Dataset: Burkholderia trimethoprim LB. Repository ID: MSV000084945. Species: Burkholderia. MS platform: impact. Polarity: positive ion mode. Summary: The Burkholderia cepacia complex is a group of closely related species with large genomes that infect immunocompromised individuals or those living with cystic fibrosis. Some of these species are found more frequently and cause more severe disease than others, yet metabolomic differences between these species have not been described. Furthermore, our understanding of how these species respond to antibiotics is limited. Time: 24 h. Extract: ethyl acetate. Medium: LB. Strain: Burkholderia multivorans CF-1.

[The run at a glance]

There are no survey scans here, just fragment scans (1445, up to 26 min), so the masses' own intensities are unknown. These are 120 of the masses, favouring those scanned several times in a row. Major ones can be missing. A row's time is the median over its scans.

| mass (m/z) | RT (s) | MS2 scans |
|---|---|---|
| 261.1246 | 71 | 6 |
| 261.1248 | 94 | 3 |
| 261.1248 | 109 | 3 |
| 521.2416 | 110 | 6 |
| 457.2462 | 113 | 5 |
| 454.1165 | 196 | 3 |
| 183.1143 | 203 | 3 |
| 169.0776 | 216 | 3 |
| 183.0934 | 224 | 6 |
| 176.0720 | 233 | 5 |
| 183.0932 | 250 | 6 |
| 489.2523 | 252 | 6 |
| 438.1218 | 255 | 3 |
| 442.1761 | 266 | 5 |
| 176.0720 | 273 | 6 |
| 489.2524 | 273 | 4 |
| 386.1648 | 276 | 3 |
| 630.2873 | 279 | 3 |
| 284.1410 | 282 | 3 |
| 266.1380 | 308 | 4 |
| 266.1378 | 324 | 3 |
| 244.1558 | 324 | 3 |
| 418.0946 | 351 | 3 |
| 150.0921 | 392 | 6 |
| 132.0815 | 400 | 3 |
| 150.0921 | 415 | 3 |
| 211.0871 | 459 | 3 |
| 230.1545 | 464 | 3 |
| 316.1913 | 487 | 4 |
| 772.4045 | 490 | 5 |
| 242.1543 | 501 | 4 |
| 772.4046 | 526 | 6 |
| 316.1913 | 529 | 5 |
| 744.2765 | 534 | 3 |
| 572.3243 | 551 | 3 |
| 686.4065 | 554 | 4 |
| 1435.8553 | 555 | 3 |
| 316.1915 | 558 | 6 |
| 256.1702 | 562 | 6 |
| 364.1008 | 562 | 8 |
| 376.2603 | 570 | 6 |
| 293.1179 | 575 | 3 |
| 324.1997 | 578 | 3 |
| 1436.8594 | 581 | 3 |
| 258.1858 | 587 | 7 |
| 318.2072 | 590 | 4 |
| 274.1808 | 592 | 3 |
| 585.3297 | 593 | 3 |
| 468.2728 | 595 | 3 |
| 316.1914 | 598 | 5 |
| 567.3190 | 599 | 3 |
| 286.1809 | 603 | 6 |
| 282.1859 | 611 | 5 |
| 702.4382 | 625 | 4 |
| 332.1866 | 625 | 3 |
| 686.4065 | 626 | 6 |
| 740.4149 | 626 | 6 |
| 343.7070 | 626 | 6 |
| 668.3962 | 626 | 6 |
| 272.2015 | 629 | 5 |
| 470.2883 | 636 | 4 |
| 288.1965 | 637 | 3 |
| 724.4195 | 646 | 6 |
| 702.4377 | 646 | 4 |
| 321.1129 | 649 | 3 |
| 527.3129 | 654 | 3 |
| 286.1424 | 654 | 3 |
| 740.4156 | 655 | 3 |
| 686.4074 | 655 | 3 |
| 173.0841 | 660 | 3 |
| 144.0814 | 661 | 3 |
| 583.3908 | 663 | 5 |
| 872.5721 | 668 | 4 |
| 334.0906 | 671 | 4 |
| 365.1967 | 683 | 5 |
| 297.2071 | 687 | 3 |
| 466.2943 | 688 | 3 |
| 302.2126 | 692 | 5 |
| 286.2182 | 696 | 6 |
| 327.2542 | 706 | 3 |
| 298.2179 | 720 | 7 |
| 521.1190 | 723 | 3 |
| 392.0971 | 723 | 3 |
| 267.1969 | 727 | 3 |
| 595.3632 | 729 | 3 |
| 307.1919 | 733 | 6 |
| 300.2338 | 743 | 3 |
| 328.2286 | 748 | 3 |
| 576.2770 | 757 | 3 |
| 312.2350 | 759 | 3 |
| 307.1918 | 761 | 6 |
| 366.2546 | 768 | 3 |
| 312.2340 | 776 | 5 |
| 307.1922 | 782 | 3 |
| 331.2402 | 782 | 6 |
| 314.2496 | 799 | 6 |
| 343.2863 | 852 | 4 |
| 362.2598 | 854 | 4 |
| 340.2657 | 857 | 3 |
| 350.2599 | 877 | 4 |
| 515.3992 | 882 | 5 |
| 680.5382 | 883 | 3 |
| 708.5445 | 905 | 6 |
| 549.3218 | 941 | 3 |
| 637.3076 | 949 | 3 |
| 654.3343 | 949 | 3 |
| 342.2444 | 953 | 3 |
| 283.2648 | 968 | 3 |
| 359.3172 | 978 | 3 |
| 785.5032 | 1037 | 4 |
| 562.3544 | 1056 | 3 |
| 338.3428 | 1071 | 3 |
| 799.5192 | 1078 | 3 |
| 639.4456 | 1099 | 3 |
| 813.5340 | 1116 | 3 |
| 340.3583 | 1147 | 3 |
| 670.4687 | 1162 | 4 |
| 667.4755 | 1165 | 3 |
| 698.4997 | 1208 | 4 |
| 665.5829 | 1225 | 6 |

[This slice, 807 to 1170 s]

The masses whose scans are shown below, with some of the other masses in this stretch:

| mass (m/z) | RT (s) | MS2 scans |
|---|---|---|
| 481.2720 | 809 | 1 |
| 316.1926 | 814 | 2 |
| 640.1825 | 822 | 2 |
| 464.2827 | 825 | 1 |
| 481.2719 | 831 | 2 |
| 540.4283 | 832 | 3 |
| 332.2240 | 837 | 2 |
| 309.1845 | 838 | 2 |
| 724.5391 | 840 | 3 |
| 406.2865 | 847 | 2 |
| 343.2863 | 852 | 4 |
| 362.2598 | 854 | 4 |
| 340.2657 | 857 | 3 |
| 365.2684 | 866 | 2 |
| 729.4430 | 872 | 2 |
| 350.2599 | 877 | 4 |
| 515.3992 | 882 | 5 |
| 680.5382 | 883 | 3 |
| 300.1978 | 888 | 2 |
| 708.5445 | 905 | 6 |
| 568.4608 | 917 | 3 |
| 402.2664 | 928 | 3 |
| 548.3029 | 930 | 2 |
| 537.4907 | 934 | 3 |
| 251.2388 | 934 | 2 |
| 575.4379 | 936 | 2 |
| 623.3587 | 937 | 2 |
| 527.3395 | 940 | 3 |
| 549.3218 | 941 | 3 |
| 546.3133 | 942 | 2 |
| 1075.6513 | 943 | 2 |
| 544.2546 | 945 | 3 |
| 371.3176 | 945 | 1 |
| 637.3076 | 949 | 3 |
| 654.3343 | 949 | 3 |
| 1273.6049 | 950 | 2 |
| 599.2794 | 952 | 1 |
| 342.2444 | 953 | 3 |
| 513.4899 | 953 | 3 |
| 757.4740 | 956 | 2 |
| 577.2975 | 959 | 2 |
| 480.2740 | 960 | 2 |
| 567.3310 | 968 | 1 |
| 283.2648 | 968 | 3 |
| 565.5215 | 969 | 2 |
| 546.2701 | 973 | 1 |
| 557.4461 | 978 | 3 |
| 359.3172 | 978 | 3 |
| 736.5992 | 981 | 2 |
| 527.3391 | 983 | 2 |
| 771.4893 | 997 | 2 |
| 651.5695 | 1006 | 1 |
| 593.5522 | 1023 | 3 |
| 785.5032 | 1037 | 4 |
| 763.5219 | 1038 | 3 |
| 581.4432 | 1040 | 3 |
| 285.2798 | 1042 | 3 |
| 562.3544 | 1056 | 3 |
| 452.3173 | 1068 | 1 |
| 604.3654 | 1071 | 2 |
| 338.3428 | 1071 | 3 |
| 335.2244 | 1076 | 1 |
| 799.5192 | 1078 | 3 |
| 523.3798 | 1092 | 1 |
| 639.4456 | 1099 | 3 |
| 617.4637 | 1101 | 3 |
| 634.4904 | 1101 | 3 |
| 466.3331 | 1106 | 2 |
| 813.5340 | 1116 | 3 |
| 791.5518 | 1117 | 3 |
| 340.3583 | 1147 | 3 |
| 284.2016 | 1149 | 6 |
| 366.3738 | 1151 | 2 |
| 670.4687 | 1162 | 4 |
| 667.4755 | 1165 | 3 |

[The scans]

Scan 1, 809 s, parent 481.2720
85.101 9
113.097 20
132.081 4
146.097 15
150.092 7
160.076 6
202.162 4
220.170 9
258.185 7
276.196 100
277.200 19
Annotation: Best ion formula, uncertain: C28H37N2O5+. Estimated probability 0.83.
Peak assignments: 85.101 = C6H13+; 113.097 = C7H13O+; 132.081 = C9H10N+; 146.097 = C10H12N+; 150.092 = C9H12NO+; 160.076 = C10H10NO+; 202.162 = C14H20N+; 220.170 = C14H22NO+; 258.185 = C17H24NO+; 276.196 = C17H26NO2+

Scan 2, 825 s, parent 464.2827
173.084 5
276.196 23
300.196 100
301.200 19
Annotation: Tentative formulas, best first: C26H42NO4S+, score 0.33.

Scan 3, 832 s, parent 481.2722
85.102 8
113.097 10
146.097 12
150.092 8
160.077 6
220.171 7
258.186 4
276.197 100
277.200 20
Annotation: Best ion formula, uncertain: C28H37N2O5+. Estimated probability 0.83.
Peak assignments: 85.102 = C6H13+; 113.097 = C7H13O+; 146.097 = C10H12N+; 150.092 = C9H12NO+; 160.077 = C10H10NO+; 220.171 = C14H22NO+; 258.186 = C17H24NO+; 276.197 = C17H26NO2+

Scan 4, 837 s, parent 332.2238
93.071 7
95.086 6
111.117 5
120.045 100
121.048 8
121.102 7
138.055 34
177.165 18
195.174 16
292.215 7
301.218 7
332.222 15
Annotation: Best ion formula, uncertain: C20H30NO3+. Estimated probability 0.89. Likely class: Benzene and substituted derivatives.
Peak assignments: 93.071 = C7H9+; 95.086 = C7H11+; 111.117 = C8H15+; 120.045 = C7H6NO+; 121.102 = C9H13+; 138.055 = C7H8NO2+; 177.165 = C13H21+; 195.174 = C13H23O+; 332.222 = C20H30NO3+ (precursor)

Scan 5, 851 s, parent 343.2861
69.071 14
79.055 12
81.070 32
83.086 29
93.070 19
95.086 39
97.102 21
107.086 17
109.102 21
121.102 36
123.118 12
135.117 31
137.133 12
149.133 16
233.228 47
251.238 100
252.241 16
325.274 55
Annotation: [M+H]+ of MG 17:1, C20H38O4. Estimated probability 0.98.
Peak assignments: 69.071 = C5H9+; 79.055 = C6H7+; 81.070 = C6H9+; 83.086 = C6H11+; 93.070 = C7H9+; 95.086 = C7H11+; 97.102 = C7H13+; 107.086 = C8H11+; 109.102 = C8H13+; 121.102 = C9H13+; 123.118 = C9H15+; 135.117 = C10H15+; 137.133 = C10H17+; 149.133 = C11H17+; 233.228 = C17H29+; 251.238 = C17H31O+ (C3H8O3 lost); 325.274 = C20H37O3+ (H2O lost)

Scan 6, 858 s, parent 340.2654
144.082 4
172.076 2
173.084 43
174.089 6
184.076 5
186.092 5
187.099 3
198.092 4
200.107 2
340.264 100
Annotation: C23H34NO+; most likely C23H33NO as [M+H]+. No structure assigned. Estimated probability 0.94. Likely class: Quinolines and derivatives.
Peak assignments: 144.082 = C10H10N+; 172.076 = C11H10NO+; 184.076 = C12H10NO+; 186.092 = C12H12NO+; 198.092 = C13H12NO+; 200.107 = C13H14NO+; 340.264 = C23H34NO+ (precursor)

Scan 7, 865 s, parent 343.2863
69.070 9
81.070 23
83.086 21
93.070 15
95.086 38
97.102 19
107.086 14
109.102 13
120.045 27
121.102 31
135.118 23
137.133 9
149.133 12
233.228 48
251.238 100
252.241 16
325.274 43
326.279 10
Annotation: [M+H]+ of MG 17:1, C20H38O4. Estimated probability 0.98.
Peak assignments: 69.070 = C5H9+; 81.070 = C6H9+; 83.086 = C6H11+; 93.070 = C7H9+; 95.086 = C7H11+; 97.102 = C7H13+; 107.086 = C8H11+; 109.102 = C8H13+; 121.102 = C9H13+; 135.118 = C10H15+; 137.133 = C10H17+; 149.133 = C11H17+; 233.228 = C17H29+; 251.238 = C17H31O+ (C3H8O3 lost); 325.274 = C20H37O3+ (H2O lost)

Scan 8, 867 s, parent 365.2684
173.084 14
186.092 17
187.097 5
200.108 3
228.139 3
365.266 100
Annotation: Ion formula C20H38NaO4+; adduct and structure open. This ion alone may not settle the call.

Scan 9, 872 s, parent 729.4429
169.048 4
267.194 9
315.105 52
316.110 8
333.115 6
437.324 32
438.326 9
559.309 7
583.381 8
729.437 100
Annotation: C36H66NaO13+; most likely C36H66O13 as [M+Na]+. No structure assigned. Estimated probability 0.98. Likely class: Fatty Acyls.
Peak assignments: 169.048 = C6H10NaO4+; 583.381 = C30H56NaO9+; 729.437 = C36H66NaO13+ (precursor)
Structure candidates for C36H66O13 [M+Na]+, most likely first: CCCCCCCCCCCC(CC(=O)OC(CCCCCCC)CC(=O)O)OC1OC(C)C(O)C(O)C1OC1OC(C)C(O)C(O)C1O (in silico) 0.19; something else 0.81

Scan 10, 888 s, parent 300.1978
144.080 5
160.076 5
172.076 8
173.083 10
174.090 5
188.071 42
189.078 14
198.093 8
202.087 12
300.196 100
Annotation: C19H26NO2+; most likely C19H25NO2 as [M+H]+. No structure assigned. Estimated probability 0.80.
Peak assignments: 144.080 = C10H10N+; 160.076 = C10H10NO+; 172.076 = C11H10NO+; 174.090 = C11H12NO+; 188.071 = C11H10NO2+; 198.093 = C13H12NO+; 202.087 = C12H12NO2+ (C7H14 lost); 300.196 = C19H26NO2+ (precursor)

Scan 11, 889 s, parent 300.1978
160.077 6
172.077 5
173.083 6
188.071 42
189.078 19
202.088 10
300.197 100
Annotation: C19H26NO2+; most likely C19H25NO2 as [M+H]+. No structure assigned. Estimated probability 0.82. Likely class: Quinolines and derivatives.
Peak assignments: 160.077 = C10H10NO+; 172.077 = C11H10NO+; 188.071 = C11H10NO2+; 202.088 = C12H12NO2+ (C7H14 lost); 300.197 = C19H26NO2+ (precursor)

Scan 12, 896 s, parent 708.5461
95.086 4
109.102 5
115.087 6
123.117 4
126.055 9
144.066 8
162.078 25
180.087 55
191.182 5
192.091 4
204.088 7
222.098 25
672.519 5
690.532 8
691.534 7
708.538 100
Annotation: Bacteriohopanetetrol carbapseudopentose ether, C41H73NO8, [M+H]+, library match (level 2). SMILES CC(CCC(O)C(O)C(O)COC1C(N)C(O)C(O)C1(O)CO)C1CCC2(C)C1CCC1(C)C2CCC2C3(C)CCCC(C)(C)C3CCC21C Stereochemistry is not determined.
Peak assignments: 95.086 = C7H11+; 109.102 = C8H13+; 123.117 = C9H15+; 126.055 = C6H8NO2+; 144.066 = C6H10NO3+; 162.078 = C6H12NO4+ (*C1C(N)C(O)C(O)C1(O)CO); 180.087 = C6H14NO5+ (*OC1C(N)C(O)C(O)C1(O)CO); 191.182 = C14H23+; 204.088 = C8H14NO5+; 222.098 = C8H16NO6+ (*C(O)COC1C(N)C(O)C(O)C1(O)CO); 690.532 = C41H72NO7+ (H2O lost); 708.538 = C41H74NO8+ (precursor)

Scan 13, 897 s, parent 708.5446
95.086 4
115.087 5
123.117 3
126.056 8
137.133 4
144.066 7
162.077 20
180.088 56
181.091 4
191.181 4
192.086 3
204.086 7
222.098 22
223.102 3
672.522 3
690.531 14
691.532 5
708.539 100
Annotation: Level 2: Bacteriohopanetetrol carbapseudopentose ether | C41H73NO8 | [M+H]+ | CC(CCC(O)C(O)C(O)COC1C(N)C(O)C(O)C1(O)CO)C1CCC2(C)C1CCC1(C)C2CCC2C3(C)CCCC(C)(C)C3CCC21C.
Peak assignments: 95.086 = C7H11+; 123.117 = C9H15+; 126.056 = C6H8NO2+; 137.133 = C10H17+; 144.066 = C6H10NO3+; 162.077 = C6H12NO4+ (*C1C(N)C(O)C(O)C1(O)CO); 180.088 = C6H14NO5+ (*OC1C(N)C(O)C(O)C1(O)CO); 191.181 = C14H23+; 204.086 = C8H14NO5+; 222.098 = C8H16NO6+ (*C(O)COC1C(N)C(O)C(O)C1(O)CO); 690.531 = C41H72NO7+ (H2O lost); 708.539 = C41H74NO8+ (precursor)

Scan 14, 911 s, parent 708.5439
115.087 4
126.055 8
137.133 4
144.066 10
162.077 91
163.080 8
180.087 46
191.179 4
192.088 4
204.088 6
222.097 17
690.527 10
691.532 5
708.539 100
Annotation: [M+H]+, C41H73NO8, CC(CCC(O)C(O)C(O)COC1C(N)C(O)C(O)C1(O)CO)C1CCC2(C)C1CCC1(C)C2CCC2C3(C)CCCC(C)(C)C3CCC21C, Bacteriohopanetetrol carbapseudopentose ether [level 2] Regioisomers cannot be ruled out by MS2. Belongs to Prenol lipids.
Peak assignments: 126.055 = C6H8NO2+; 137.133 = C10H17+; 144.066 = C6H10NO3+; 162.077 = C6H12NO4+ (*C1C(N)C(O)C(O)C1(O)CO); 180.087 = C6H14NO5+ (*OC1C(N)C(O)C(O)C1(O)CO); 191.179 = C14H23+; 204.088 = C8H14NO5+; 222.097 = C8H16NO6+ (*C(O)COC1C(N)C(O)C(O)C1(O)CO); 690.527 = C41H72NO7+ (H2O lost); 708.539 = C41H74NO8+ (precursor)

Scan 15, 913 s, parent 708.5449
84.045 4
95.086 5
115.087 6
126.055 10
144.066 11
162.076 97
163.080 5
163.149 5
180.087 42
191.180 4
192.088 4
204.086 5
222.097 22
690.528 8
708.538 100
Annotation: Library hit: Bacteriohopanetetrol carbapseudopentose ether; C41H73NO8; [M+H]+; CC(CCC(O)C(O)C(O)COC1C(N)C(O)C(O)C1(O)CO)C1CCC2(C)C1CCC1(C)C2CCC2C3(C)CCCC(C)(C)C3CCC21C.
Peak assignments: 95.086 = C7H11+; 126.055 = C6H8NO2+; 144.066 = C6H10NO3+; 162.076 = C6H12NO4+ (*C1C(N)C(O)C(O)C1(O)CO); 163.149 = C12H19+; 180.087 = C6H14NO5+ (*OC1C(N)C(O)C(O)C1(O)CO); 191.180 = C14H23+; 204.086 = C8H14NO5+; 222.097 = C8H16NO6+ (*C(O)COC1C(N)C(O)C(O)C1(O)CO); 690.528 = C41H72NO7+ (H2O lost); 708.538 = C41H74NO8+ (precursor)

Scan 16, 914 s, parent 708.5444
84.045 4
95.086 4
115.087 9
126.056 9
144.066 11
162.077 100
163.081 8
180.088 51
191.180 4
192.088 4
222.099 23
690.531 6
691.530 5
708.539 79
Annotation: Bacteriohopanetetrol carbapseudopentose ether, C41H73NO8, [M+H]+, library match (level 2). SMILES OC(CCC(C)C1CCC2(C)C1CCC1(C)C2CCC2C3(C)CCCC(C)(C)C3CCC21C)C(O)C(O)COC1C(N)C(O)C(O)C1(O)CO. Class: Lipids and lipid-like molecules / Prenol lipids.
Peak assignments: 95.086 = C7H11+; 126.056 = C6H8NO2+; 144.066 = C6H10NO3+; 162.077 = C6H12NO4+ (*C1C(N)C(O)C(O)C1(O)CO); 180.088 = C6H14NO5+ (*OC1C(N)C(O)C(O)C1(O)CO); 191.180 = C14H23+; 222.099 = C8H16NO6+ (*C(O)COC1C(N)C(O)C(O)C1(O)CO); 690.531 = C41H72NO7+ (H2O lost); 708.539 = C41H74NO8+ (precursor)

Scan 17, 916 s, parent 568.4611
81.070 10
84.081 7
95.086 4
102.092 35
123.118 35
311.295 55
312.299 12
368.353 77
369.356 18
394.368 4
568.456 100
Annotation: C33H62NO6+; most likely C33H61NO6 as [M+H]+. No structure assigned. Estimated probability 0.97. Likely class: Fatty Acyls.
Peak assignments: 81.070 = C6H9+; 84.081 = C5H10N+; 95.086 = C7H11+; 102.092 = C5H12NO+; 123.118 = C9H15+; 311.295 = C20H39O2+; 368.353 = C23H46NO2+; 394.368 = C25H48NO2+; 568.456 = C33H62NO6+ (precursor)
Structure candidates for C33H61NO6 [M+H]+, most likely first: CCCCCCCCCCCCCCCCCC(=O)OCCN1C(C)(C)CC(OC(=O)CCC(=O)O)CC1(C)C (in silico) 0.22; something else 0.78

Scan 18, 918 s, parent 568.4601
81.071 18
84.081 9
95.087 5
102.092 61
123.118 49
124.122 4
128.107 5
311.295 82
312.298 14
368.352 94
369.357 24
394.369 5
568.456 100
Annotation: C33H62NO6+; most likely C33H61NO6 as [M+H]+. No structure assigned. Estimated probability 0.97.
Peak assignments: 81.071 = C6H9+; 84.081 = C5H10N+; 95.087 = C7H11+; 102.092 = C5H12NO+; 123.118 = C9H15+; 128.107 = C7H14NO+; 311.295 = C20H39O2+; 368.352 = C23H46NO2+; 394.369 = C25H48NO2+; 568.456 = C33H62NO6+ (precursor)
Structure candidates for C33H61NO6 [M+H]+, most likely first: CCCCCCCCCCCCCCCCCC(=O)OCCN1C(C)(C)CC(OC(=O)CCC(=O)O)CC1(C)C (in silico) 0.22; something else 0.78

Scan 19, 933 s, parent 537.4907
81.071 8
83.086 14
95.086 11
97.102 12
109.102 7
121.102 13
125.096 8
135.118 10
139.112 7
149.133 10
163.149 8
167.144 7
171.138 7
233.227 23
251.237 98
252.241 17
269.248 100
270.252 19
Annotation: Ion formula C34H65O4+; adduct and structure open. Estimated probability 1.00. Likely class: Fatty Acyls.
Peak assignments: 81.071 = C6H9+; 83.086 = C6H11+; 95.086 = C7H11+; 97.102 = C7H13+; 109.102 = C8H13+; 121.102 = C9H13+; 125.096 = C8H13O+; 135.118 = C10H15+; 139.112 = C9H15O+; 149.133 = C11H17+; 163.149 = C12H19+; 167.144 = C11H19O+; 171.138 = C10H19O2+; 233.227 = C17H29+; 251.237 = C17H31O+; 269.248 = C17H33O2+

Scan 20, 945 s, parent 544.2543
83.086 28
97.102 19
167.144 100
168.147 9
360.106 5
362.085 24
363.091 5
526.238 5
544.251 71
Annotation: By mass alone: 97.102 C7H13+, 83.086 C6H11+.

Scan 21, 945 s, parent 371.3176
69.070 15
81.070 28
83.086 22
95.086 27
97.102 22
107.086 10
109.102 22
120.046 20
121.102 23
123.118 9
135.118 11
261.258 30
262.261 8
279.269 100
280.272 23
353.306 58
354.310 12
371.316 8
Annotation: A weak lead: MG 19:1, C22H42O4, [M+H]+. Estimated probability 0.61.
Peak assignments: 69.070 = C5H9+; 81.070 = C6H9+; 83.086 = C6H11+; 95.086 = C7H11+; 97.102 = C7H13+; 107.086 = C8H11+; 109.102 = C8H13+; 121.102 = C9H13+; 123.118 = C9H15+; 135.118 = C10H15+; 261.258 = C19H33+; 279.269 = C19H35O+ (C3H8O3 lost); 353.306 = C22H41O3+ (H2O lost); 371.316 = C22H43O4+ (precursor)

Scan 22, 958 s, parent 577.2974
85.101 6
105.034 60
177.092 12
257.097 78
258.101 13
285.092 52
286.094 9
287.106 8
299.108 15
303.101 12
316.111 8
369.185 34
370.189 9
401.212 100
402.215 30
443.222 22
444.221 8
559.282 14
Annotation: Mass differences fit H2O to 559.282. By mass alone: 85.101 C6H13+.

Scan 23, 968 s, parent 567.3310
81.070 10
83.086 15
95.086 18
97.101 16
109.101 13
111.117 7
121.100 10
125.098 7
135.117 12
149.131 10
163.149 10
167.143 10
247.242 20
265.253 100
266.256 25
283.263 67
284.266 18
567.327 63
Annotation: By mass alone: 125.098 C8H13O+, 111.117 C8H15+, 97.101 C7H13+, 83.086 C6H11+, 81.070 C6H9+. Tentative formulas, best first: C27H52O10P+, score 0.12; C34H47O7+, score 0.11.

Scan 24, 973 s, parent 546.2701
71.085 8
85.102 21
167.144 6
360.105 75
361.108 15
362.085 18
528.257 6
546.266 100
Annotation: By mass alone: 85.102 C6H13+, 71.085 C5H11+. Tentative formulas, best first: C36H36NO4+, score 0.18.

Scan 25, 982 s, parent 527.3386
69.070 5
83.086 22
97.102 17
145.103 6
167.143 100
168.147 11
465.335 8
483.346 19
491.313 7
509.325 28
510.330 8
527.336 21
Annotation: C32H47O6+; most likely C32H46O6 as [M+H]+. No structure assigned. Estimated probability 0.75.
Peak assignments: 69.070 = C5H9+; 83.086 = C6H11+; 97.102 = C7H13+; 145.103 = C11H13+; 167.143 = C11H19O+; 465.335 = C31H45O3+ (CH2O3 lost); 483.346 = C31H47O4+ (CO2 lost); 491.313 = C32H43O4+ (2 H2O lost); 509.325 = C32H45O5+ (H2O lost); 527.336 = C32H47O6+ (precursor)

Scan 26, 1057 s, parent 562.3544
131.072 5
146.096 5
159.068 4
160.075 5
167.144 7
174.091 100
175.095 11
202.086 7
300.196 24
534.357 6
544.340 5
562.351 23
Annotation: Tentative formulas, best first: C35H48NO5+, score 0.81; C30H48N3O7+, score 0.08. Under C35H48NO5+: fragment formulas: 544.340 C35H46NO4+, 534.357 C34H48NO4+, 300.196 C19H26NO2+, 202.086 C12H12NO2+, 174.091 C11H12NO+, 167.144 C11H19O+, 160.075 C10H10NO+, 146.096 C10H12N+.

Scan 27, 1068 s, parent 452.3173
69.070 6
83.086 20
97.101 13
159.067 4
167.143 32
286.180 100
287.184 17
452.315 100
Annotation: By mass alone: 97.101 C7H13+, 83.086 C6H11+, 69.070 C5H9+. Tentative formulas, best first: C22H47NO6P+, score 0.22.

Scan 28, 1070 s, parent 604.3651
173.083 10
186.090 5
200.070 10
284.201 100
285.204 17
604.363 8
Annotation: Tentative formulas, best first: C30H55NO9P+, score 0.22; C37H50NO6+, score 0.12.

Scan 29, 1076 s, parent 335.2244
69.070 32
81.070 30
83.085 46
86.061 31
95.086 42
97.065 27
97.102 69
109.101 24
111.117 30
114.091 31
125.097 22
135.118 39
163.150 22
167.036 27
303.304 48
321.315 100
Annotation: C20H31O4+; most likely C20H30O4 as [M+H]+. No structure assigned. Estimated probability 0.78.
Peak assignments: 69.070 = C5H9+; 81.070 = C6H9+; 83.085 = C6H11+; 95.086 = C7H11+; 97.065 = C6H9O+; 97.102 = C7H13+; 109.101 = C8H13+; 111.117 = C8H15+; 125.097 = C8H13O+; 135.118 = C10H15+; 163.150 = C12H19+; 167.036 = C8H7O4+

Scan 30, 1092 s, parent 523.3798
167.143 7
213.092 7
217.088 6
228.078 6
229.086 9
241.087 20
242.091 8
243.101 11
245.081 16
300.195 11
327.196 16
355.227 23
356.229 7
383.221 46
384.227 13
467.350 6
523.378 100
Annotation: Tentative formulas, best first: C27H56O7P+, score 0.30.

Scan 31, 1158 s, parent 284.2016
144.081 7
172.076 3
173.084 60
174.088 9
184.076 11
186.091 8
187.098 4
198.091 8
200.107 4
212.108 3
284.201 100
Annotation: [M+H]+ of C19H25NO; best candidate, uncertain: 3-methyl-2-[(E)-non-2-enyl]-1H-quinolin-4-one, CCCCCCC=CCc1[nH]c2ccccc2c(=O)c1C. Estimated probability 0.62. Likely class: Quinolines and derivatives.
Peak assignments: 144.081 = C10H10N+; 172.076 = C11H10NO+; 184.076 = C12H10NO+; 186.091 = C12H12NO+ (C7H14 lost); 198.091 = C13H12NO+ (C6H14 lost); 200.107 = C13H14NO+ (C6H12 lost); 212.108 = C14H14NO+ (C5H12 lost); 284.201 = C19H26NO+ (precursor)
Structure candidates for C19H25NO [M+H]+, most likely first: 3-methyl-2-[(E)-non-2-enyl]-1H-quinolin-4-one, CCCCCCC=CCc1[nH]c2ccccc2c(=O)c1C 0.62; 2-methyl-3-[(Z)-non-2-enyl]-1H-quinolin-4-one, CCCCCCC=CCc1c(C)[nH]c2ccccc2c1=O 0.06; something else 0.32

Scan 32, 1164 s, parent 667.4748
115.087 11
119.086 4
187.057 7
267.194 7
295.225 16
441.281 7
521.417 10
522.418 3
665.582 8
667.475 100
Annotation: C36H68NaO9+; most likely C36H68O9 as [M+Na]+. No structure assigned. A better scan would help confirm this. Estimated probability 0.92.
Peak assignments: 119.086 = C9H11+; 187.057 = C6H12NaO5+; 441.281 = C22H42NaO7+; 521.417 = C30H58NaO5+; 667.475 = C36H68NaO9+ (precursor)
Structure candidates for C36H68O9 [M+Na]+, most likely first: CCCCCCCCCCCCCC(CC(=O)OC(CCCCCCCCCCC)CC(=O)O)OC1OC(C)C(O)C(O)C1O (in silico) 0.12; CCCCCCCCCCCCCCCC(=O)OCC(COC1OC(C)C(O)C(O)C1O)OC(=O)CCCCCCCCCC 0.04; CCCCCCCCCCCCCC(CC(=O)O)OC(=O)CC(CCCCCCCCCCC)OC1OC(C)C(O)C(O)C1O (in silico) 0.04; something else 0.80

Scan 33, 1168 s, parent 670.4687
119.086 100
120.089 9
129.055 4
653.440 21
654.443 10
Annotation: Best ion formula, uncertain: C40H64NO7+. Estimated probability 0.77.
Peak assignments: 119.086 = C9H11+; 129.055 = C6H9O3+; 653.440 = C40H61O7+ (NH3 lost)

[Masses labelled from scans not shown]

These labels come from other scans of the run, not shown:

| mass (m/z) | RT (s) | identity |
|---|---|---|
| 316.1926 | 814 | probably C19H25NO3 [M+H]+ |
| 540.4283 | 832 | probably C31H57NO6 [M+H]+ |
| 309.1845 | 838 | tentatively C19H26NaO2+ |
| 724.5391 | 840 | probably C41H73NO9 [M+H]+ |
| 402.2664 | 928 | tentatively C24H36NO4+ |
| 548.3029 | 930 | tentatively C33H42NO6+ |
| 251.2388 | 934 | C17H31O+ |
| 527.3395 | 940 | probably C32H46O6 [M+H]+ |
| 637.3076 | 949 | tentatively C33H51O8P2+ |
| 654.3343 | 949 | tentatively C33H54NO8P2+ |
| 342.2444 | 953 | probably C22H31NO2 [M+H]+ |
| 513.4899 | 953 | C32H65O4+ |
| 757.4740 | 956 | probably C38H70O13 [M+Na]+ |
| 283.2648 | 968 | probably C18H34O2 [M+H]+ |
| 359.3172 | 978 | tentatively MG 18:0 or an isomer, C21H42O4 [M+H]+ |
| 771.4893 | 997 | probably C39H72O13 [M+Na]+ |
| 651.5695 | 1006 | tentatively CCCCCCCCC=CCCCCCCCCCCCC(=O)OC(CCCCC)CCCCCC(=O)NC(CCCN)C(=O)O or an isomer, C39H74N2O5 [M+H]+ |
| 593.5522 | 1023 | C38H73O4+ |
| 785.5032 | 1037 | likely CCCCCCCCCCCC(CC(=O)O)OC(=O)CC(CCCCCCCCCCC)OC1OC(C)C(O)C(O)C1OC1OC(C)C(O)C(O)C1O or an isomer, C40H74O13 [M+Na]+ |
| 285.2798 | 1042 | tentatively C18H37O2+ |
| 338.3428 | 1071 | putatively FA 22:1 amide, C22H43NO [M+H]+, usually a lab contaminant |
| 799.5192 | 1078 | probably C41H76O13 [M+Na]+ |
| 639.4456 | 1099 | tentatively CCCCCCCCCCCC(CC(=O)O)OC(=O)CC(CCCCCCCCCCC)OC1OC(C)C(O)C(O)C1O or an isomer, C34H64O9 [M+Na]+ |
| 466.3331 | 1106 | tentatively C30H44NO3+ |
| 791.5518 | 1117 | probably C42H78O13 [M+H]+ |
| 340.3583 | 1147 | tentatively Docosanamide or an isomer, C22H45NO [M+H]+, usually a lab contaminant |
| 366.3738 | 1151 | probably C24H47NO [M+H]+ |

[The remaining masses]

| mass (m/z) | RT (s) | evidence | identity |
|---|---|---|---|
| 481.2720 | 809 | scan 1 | tentatively C28H37N2O5+ |
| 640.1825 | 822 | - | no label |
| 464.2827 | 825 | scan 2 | no label |
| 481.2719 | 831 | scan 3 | tentatively C28H37N2O5+ |
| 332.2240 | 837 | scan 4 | tentatively C20H30NO3+ |
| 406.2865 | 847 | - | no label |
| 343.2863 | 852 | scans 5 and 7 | MG 17:1, C20H38O4 [M+H]+ |
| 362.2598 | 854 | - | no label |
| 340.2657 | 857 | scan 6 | probably C23H33NO [M+H]+ |
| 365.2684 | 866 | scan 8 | probably C20H38NaO4+ |
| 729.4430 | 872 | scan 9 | probably C36H66O13 [M+Na]+ |
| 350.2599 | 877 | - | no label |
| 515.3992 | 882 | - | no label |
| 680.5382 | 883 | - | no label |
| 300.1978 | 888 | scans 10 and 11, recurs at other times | probably C19H25NO2 [M+H]+ (perhaps background, or a peak's tail) |
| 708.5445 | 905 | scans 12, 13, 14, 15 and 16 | putatively Bacteriohopanetetrol carbapseudopentose ether, C41H73NO8 [M+H]+ |
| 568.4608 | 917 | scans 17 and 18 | probably C33H61NO6 [M+H]+ |
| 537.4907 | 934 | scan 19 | C34H65O4+ |
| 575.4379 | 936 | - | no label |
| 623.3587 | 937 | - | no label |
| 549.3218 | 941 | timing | probably [M+Na]+ of the molecule that gives 527.3395 (C32H46O6) |
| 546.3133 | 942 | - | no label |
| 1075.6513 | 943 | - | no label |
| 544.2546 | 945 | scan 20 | no label |
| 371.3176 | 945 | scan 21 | tentatively MG 19:1, C22H42O4 [M+H]+ |
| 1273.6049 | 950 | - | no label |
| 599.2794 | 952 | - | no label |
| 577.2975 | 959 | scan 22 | no label |
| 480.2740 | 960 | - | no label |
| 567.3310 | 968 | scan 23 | no label |
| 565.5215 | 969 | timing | probably [2M+H]+ of the molecule that gives 283.2648 (C18H34O2) |
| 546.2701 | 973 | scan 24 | no label |
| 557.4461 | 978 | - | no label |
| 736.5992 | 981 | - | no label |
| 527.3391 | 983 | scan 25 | probably C32H46O6 [M+H]+ |
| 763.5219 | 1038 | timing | probably [M+H]+ of the molecule that gives 785.5032 (C40H74O13) |
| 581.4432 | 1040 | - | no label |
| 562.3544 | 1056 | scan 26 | no label |
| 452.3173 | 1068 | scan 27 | no label |
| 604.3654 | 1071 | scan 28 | no label |
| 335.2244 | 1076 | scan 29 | probably C20H30O4 [M+H]+ |
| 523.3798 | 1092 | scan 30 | no label |
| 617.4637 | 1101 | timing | probably [M+H]+ of the molecule that gives 639.4456 (C34H64O9) |
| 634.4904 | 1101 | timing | probably [M+NH4]+ of the molecule that gives 639.4456 (C34H64O9) |
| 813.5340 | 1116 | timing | probably [M+Na]+ of the molecule that gives 791.5518 (C42H78O13) |
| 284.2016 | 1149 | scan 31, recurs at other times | tentatively 3-methyl-2-[(E)-non-2-enyl]-1H-quinolin-4-one, C19H25NO [M+H]+ (perhaps background, or a peak's tail) |
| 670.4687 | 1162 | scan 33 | tentatively C40H64NO7+ |
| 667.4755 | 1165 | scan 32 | probably C36H68O9 [M+Na]+ |

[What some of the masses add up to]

- At 940 s, 2 masses probably come from one molecule, C32H46O6: 527.3395 [M+H]+ and 549.3218 [M+Na]+.
- At 968 s, 2 masses probably come from one molecule, C18H34O2: 283.2648 [M+H]+ and 565.5215 [2M+H]+.
- At 1037 s, 2 masses probably come from one molecule, likely CCCCCCCCCCCC(CC(=O)O)OC(=O)CC(CCCCCCCCCCC)OC1OC(C)C(O)C(O)C1OC1OC(C)C(O)C(O)C1O or an isomer (C40H74O13): 785.5032 [M+Na]+ and 763.5219 [M+H]+.
- At 1099 s, 3 masses probably come from one molecule, tentatively CCCCCCCCCCCC(CC(=O)O)OC(=O)CC(CCCCCCCCCCC)OC1OC(C)C(O)C(O)C1O or an isomer (C34H64O9): 639.4456 [M+Na]+, 617.4637 [M+H]+ and 634.4904 [M+NH4]+.
- At 1117 s, 2 masses probably come from one molecule, C42H78O13: 791.5518 [M+H]+ and 813.5340 [M+Na]+.